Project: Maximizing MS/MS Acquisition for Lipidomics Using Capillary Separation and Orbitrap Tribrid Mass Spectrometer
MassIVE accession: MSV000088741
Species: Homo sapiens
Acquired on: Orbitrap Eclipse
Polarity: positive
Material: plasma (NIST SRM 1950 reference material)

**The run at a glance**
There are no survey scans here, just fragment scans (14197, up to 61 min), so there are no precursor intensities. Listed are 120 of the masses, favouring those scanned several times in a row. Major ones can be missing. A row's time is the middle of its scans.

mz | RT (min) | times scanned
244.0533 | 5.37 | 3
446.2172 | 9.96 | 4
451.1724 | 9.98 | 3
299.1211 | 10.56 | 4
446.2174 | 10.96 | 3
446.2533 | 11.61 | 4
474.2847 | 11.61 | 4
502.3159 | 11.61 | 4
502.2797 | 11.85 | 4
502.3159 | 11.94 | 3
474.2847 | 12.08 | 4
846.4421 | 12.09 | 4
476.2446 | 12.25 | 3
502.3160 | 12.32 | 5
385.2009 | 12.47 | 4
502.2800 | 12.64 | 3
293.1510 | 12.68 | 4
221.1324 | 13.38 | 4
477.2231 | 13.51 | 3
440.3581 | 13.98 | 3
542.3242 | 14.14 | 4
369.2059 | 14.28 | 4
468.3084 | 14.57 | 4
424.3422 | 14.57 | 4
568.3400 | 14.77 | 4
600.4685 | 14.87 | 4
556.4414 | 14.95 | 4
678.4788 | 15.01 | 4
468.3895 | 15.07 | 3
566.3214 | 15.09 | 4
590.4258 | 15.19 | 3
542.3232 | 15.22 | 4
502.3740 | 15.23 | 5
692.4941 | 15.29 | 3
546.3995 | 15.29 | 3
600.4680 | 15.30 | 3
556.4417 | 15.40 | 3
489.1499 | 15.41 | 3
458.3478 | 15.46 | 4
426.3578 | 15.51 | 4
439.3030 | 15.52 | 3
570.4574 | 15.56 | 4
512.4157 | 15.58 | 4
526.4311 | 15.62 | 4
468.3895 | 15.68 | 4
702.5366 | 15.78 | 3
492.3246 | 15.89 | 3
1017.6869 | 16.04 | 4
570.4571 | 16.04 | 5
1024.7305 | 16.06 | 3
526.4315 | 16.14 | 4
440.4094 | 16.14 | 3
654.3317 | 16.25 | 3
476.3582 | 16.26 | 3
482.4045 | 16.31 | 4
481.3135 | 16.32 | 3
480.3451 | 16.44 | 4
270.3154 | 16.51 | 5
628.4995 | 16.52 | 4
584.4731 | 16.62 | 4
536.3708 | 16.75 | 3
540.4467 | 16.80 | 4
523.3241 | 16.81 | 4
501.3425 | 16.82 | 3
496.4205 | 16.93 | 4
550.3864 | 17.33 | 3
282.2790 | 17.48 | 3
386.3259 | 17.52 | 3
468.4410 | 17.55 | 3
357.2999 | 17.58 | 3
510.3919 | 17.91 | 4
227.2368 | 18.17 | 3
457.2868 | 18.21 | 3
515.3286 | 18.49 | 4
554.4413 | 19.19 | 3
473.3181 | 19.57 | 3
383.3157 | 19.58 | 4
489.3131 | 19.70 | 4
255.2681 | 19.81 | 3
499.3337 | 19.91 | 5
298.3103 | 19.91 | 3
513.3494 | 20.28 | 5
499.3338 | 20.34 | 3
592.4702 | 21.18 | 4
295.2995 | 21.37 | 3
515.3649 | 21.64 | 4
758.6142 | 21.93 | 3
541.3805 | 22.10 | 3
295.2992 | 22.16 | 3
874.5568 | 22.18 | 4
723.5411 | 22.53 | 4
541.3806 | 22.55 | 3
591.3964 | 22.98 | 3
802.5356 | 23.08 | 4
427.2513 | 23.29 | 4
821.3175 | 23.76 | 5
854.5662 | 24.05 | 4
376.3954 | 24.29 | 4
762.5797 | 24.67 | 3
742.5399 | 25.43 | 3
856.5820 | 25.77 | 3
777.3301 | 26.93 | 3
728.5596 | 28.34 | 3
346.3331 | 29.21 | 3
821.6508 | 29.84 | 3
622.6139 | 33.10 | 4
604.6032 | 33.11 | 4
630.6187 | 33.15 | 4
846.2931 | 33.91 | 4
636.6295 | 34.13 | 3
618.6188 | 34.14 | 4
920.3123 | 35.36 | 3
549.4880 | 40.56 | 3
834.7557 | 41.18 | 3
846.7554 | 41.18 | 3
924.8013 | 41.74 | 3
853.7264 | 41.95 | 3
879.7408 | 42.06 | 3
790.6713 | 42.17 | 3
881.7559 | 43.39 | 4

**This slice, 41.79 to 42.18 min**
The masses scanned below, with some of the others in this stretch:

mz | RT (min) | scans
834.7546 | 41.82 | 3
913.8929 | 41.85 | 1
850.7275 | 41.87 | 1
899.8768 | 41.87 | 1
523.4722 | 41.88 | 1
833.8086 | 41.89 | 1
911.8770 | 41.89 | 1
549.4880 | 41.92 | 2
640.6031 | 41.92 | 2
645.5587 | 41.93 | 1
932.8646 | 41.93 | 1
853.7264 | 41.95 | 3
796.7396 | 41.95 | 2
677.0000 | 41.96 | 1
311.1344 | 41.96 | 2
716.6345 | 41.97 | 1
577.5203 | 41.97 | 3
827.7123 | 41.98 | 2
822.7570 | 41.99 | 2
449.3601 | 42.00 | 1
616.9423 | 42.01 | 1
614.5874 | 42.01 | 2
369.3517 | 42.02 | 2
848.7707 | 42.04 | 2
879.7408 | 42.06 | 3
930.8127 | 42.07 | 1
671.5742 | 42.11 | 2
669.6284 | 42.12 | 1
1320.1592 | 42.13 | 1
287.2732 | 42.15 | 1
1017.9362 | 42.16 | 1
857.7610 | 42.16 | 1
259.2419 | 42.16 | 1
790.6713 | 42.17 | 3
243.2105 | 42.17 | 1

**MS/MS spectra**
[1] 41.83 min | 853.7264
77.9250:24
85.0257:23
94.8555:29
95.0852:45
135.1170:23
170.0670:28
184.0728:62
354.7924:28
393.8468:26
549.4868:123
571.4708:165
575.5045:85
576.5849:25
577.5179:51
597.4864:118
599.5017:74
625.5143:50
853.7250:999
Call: By mass alone: 135.1170 C10H15+, 95.0852 C7H11+.

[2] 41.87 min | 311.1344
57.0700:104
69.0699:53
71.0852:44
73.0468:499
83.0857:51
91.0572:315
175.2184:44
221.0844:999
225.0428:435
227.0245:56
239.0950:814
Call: Reads as siloxane background ion.

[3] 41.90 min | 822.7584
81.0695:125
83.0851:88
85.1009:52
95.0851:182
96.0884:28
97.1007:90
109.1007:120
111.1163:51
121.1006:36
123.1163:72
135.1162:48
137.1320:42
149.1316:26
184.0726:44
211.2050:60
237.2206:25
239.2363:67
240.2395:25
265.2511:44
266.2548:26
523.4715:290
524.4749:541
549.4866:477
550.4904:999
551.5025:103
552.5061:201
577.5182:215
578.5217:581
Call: Lipid: TG 48:1 (C51H96O6, [M+NH4]+).
Peak formulas, by exact mass:
  81.0695 C6H9+
  83.0851 C6H11+
  85.1009 C6H13+
  95.0851 C7H11+
  97.1007 C7H13+
  109.1007 C8H13+
  111.1163 C8H15+
  123.1163 C9H15+
  135.1162 C10H15+
  137.1320 C10H17+
  211.2050 C14H27O+
  239.2363 C16H31O+
  265.2511 C18H33O+
  523.4715 C33H63O4+
  549.4866 C35H65O4+
  551.5025 C35H67O4+
  577.5182 C37H69O4+

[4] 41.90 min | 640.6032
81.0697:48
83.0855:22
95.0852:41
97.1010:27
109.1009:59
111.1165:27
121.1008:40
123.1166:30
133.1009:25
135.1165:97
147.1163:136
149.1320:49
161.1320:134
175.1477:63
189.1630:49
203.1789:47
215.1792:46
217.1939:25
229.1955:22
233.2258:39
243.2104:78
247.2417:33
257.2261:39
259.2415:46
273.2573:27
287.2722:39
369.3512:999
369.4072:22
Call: cholesteryl ester; CE 16:1; C43H74O2; [M+NH4]+. The chain is known only by its carbons and double bonds.
Peak formulas, by exact mass:
  81.0697 C6H9+
  95.0852 C7H11+
  109.1009 C8H13+
  135.1165 C10H15+
  147.1163 C11H15+
  149.1320 C11H17+
  161.1320 C12H17+
  175.1477 C13H19+
  189.1630 C14H21+
  203.1789 C15H23+
  215.1792 C16H23+
  243.2104 C18H27+
  259.2415 C19H31+
  369.3512 C27H45+

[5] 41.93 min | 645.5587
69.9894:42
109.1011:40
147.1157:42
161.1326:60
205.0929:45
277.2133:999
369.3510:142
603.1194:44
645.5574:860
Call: Elutes with scan 4, and together they fit one molecule, C43H74O2, as [M+NH4]+ there and [M+Na]+ here. Tentatively the lipid CE 16:1 (C43H74O2, [M+Na]+).
Peak formulas, by exact mass:
  109.1011 C8H13+
  147.1157 C11H15+
  161.1326 C12H17+
  277.2133 C16H30NaO2+
  369.3510 C27H45+
  645.5574 precursor

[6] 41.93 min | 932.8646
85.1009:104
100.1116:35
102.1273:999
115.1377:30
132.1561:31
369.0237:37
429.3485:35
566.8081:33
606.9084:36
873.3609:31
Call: Best ion formula, uncertain: C59H114NO6+. Likely class: Glycerolipids.
Peak formulas, by exact mass:
  85.1009 C6H13+

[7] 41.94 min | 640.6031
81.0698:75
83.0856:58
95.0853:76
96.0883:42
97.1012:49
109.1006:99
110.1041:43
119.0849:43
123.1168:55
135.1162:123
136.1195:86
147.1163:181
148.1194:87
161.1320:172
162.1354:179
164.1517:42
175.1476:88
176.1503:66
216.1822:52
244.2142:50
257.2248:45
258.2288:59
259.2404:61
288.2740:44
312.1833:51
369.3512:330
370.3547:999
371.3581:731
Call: Ion formula C43H78NO2+; adduct and structure open.

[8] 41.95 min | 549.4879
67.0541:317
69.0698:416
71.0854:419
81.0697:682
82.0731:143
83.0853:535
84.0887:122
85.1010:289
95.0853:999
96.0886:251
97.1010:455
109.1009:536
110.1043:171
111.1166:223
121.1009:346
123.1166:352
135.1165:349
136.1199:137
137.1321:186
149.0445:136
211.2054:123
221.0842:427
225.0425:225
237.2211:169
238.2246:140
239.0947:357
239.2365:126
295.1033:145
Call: Ion formula C35H65O4+; adduct and structure open. Likely class: Glycerolipids.
Peak formulas, by exact mass:
  67.0541 C5H7+
  69.0698 C5H9+
  71.0854 C5H11+
  81.0697 C6H9+
  83.0853 C6H11+
  85.1010 C6H13+
  95.0853 C7H11+
  97.1010 C7H13+
  109.1009 C8H13+
  111.1166 C8H15+
  121.1009 C9H13+
  123.1166 C9H15+
  135.1165 C10H15+
  137.1321 C10H17+
  211.2054 C14H27O+
  237.2211 C16H29O+
  239.2365 C16H31O+

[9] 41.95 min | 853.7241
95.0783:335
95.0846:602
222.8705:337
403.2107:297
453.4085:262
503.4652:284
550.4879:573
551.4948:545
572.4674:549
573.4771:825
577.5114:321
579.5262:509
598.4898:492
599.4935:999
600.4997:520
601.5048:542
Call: Ion formula C53H98NaO6+; adduct and structure open. This scan alone may not settle the call. Some main peaks are unassigned, so the spectrum may be mixed.

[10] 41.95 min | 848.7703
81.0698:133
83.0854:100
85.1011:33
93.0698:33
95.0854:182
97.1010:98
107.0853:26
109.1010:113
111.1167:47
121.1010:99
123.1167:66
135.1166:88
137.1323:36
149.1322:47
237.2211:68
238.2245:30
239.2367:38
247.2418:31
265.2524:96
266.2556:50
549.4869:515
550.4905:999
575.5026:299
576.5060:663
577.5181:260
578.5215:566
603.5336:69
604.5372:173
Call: Level 3: TG 50:2 | C53H98O6 | [M+NH4]+.
Peak formulas, by exact mass:
  81.0698 C6H9+
  83.0854 C6H11+
  95.0854 C7H11+
  97.1010 C7H13+
  109.1010 C8H13+
  111.1167 C8H15+
  121.1010 C9H13+
  123.1167 C9H15+
  135.1166 C10H15+
  149.1322 C11H17+
  237.2211 C16H29O+
  265.2524 C18H33O+
  549.4869 C35H65O4+
  575.5026 C37H67O4+
  577.5181 C37H69O4+
  603.5336 C39H71O4+

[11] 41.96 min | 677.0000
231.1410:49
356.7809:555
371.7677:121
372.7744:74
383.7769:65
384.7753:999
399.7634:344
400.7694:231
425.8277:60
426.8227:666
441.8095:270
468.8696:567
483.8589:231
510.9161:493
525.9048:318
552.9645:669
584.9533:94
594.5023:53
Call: Reads as inorganic or metal-containing ion.

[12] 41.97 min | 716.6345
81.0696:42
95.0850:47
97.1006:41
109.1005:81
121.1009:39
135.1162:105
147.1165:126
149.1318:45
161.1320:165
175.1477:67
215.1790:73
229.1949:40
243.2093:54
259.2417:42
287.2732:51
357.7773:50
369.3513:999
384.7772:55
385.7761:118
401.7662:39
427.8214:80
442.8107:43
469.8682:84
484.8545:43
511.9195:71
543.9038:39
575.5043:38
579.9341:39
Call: [M+NH4]+ of CE 22:5, C49H78O2 (rule-based lipid annotation).
Peak formulas, by exact mass:
  81.0696 C6H9+
  95.0850 C7H11+
  97.1006 C7H13+
  109.1005 C8H13+
  135.1162 C10H15+
  147.1165 C11H15+
  149.1318 C11H17+
  161.1320 C12H17+
  175.1477 C13H19+
  215.1790 C16H23+
  229.1949 C17H25+
  243.2093 C18H27+
  259.2417 C19H31+
  287.2732 C21H35+
  369.3513 C27H45+

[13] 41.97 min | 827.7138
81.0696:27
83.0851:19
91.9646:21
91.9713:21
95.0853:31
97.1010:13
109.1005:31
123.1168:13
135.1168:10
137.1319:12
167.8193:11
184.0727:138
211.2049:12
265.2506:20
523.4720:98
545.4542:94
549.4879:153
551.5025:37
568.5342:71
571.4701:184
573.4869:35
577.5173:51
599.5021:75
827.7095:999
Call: Comes out with scan 3, and together they fit one molecule, C51H96O6, as [M+NH4]+ there and [M+Na]+ here. From this scan alone: By mass alone: 137.1319 C10H17+, 135.1168 C10H15+, 123.1168 C9H15+, 109.1005 C8H13+, 97.1010 C7H13+, 95.0853 C7H11+, 83.0851 C6H11+, 81.0696 C6H9+.

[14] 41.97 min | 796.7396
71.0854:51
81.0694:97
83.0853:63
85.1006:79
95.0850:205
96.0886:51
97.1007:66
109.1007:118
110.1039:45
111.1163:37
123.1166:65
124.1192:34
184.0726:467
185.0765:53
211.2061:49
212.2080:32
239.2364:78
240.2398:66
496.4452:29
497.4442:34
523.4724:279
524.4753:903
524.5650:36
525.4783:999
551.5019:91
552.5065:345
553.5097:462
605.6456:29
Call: Lipid: TG 46:0 (C49H94O6, [M+NH4]+).
Peak formulas, by exact mass:
  71.0854 C5H11+
  81.0694 C6H9+
  83.0853 C6H11+
  85.1006 C6H13+
  95.0850 C7H11+
  97.1007 C7H13+
  109.1007 C8H13+
  123.1166 C9H15+
  239.2364 C16H31O+
  523.4724 C33H63O4+
  551.5019 C35H67O4+

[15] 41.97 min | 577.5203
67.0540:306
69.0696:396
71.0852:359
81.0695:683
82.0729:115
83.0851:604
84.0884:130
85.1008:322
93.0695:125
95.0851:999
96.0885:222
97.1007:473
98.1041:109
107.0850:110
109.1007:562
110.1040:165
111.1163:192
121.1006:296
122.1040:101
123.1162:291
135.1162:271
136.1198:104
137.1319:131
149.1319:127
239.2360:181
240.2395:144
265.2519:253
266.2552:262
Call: Ion formula C37H69O4+; adduct and structure open. Likely class: Glycerolipids.
Peak formulas, by exact mass:
  67.0540 C5H7+
  69.0696 C5H9+
  71.0852 C5H11+
  81.0695 C6H9+
  83.0851 C6H11+
  85.1008 C6H13+
  93.0695 C7H9+
  95.0851 C7H11+
  97.1007 C7H13+
  107.0850 C8H11+
  109.1007 C8H13+
  111.1163 C8H15+
  121.1006 C9H13+
  123.1162 C9H15+
  135.1162 C10H15+
  137.1319 C10H17+
  149.1319 C11H17+
  239.2360 C16H31O+
  265.2519 C18H33O+

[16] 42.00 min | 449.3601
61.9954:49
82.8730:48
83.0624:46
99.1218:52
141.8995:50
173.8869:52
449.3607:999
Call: Ion formula C26H50NaO4+; adduct and structure open. This ion alone may not settle the call.

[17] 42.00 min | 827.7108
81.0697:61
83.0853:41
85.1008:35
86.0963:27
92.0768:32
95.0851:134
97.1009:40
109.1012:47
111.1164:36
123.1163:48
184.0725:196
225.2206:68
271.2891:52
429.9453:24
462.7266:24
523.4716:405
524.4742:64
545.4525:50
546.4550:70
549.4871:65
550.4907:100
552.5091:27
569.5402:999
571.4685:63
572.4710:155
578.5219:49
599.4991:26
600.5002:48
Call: Comes out with scan 3, and the two masses fit one molecule, C51H96O6, as [M+NH4]+ there and [M+Na]+ here. So this ion is probably C51H96NaO6+.

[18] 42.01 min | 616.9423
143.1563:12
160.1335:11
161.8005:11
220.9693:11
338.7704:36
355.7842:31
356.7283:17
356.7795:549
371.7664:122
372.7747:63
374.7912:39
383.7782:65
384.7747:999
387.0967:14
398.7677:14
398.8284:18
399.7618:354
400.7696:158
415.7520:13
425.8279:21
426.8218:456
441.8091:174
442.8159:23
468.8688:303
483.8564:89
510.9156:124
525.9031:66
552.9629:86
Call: Reads as inorganic or metal-containing ion.

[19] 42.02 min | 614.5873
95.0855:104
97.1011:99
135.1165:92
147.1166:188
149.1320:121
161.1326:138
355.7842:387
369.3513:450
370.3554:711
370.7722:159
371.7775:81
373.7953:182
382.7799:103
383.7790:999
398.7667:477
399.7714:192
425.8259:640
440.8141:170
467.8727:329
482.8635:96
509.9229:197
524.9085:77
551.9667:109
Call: Best ion formula, uncertain: C41H76NO2+. Some main peaks are unassigned, so the spectrum may be mixed.

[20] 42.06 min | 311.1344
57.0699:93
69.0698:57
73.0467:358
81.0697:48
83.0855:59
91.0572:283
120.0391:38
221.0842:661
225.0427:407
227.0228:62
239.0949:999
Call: Reads as siloxane background ion.

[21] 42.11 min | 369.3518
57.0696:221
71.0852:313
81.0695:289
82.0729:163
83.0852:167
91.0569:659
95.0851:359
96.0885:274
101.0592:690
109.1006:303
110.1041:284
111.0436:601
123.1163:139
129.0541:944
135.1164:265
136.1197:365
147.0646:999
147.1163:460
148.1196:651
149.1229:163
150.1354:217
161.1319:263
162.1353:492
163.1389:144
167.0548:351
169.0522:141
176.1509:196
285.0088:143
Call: Best ion formula, uncertain: C27H45+. May be an in-source fragment. Some main peaks are unassigned, so the spectrum may be mixed.

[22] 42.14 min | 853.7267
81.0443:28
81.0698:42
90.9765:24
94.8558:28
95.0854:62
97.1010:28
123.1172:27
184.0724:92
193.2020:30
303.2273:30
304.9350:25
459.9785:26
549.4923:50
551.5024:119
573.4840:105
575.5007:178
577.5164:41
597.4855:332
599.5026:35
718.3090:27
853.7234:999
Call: Ion C53H98NaO6+, likely [M+Na]+ of C53H98O6; structure open. This scan alone may not settle the call.
Peak formulas, by exact mass:
  81.0698 C6H9+
  95.0854 C7H11+
  97.1010 C7H13+
  123.1172 C9H15+
  551.5024 C35H67O4+
  597.4855 C37H66NaO4+
  599.5026 C39H67O4+
  853.7234 precursor

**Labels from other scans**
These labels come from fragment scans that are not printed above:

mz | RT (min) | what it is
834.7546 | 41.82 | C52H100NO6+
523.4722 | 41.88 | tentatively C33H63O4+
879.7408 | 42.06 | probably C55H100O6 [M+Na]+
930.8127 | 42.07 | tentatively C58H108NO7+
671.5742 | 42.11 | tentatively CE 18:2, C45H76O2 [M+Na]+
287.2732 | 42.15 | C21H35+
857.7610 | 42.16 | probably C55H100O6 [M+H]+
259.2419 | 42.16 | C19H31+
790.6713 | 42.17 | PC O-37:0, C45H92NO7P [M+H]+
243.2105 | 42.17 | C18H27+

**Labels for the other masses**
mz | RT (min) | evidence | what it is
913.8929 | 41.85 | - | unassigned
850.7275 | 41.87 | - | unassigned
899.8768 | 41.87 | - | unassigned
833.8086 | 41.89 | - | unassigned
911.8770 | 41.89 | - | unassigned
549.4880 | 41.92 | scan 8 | C35H65O4+
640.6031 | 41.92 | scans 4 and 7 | CE 16:1, C43H74O2 [M+NH4]+
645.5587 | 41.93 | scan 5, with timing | probably [M+Na]+ of the molecule that gives 640.6031 (CE 16:1)
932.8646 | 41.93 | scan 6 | tentatively C59H114NO6+
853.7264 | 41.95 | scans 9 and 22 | probably C53H98O6 [M+Na]+
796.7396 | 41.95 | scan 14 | TG 46:0, C49H94O6 [M+NH4]+
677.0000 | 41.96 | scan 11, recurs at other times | probably an inorganic or metal-containing ion (perhaps background, or a peak's tail)
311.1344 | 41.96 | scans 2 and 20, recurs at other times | probably a siloxane background ion (perhaps background, or a peak's tail)
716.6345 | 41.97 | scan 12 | CE 22:5, C49H78O2 [M+NH4]+
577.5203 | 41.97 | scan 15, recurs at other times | C37H69O4+ (perhaps background, or a peak's tail)
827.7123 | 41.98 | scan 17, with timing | probably [M+Na]+ of the molecule that gives 822.7570 (TG 48:1)
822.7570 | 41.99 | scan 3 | TG 48:1, C51H96O6 [M+NH4]+
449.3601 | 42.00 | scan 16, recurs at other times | probably C26H50NaO4+ (perhaps background, or a peak's tail)
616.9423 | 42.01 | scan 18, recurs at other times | probably an inorganic or metal-containing ion (perhaps background, or a peak's tail)
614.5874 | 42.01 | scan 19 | tentatively C41H76NO2+ (the spectrum may be mixed)
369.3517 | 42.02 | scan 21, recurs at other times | tentatively C27H45+ (the spectrum may be mixed) (perhaps background, or a peak's tail)
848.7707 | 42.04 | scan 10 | TG 50:2, C53H98O6 [M+NH4]+
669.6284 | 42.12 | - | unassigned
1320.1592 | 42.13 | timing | probably [2M+Na]+ of the molecule that gives 671.5742 (tentatively CE 18:2)
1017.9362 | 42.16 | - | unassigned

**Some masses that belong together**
- At 41.92 min, 2 masses probably come from one molecule, CE 16:1 (C43H74O2): 640.6031 [M+NH4]+ and 645.5587 [M+Na]+.
- At 41.99 min, 2 masses probably come from one molecule, TG 48:1 (C51H96O6): 822.7570 [M+NH4]+ and 827.7123 [M+Na]+.
- At 42.11 min, 2 masses probably come from one molecule, tentatively CE 18:2 (C45H76O2): 671.5742 [M+Na]+ and 1320.1592 [2M+Na]+.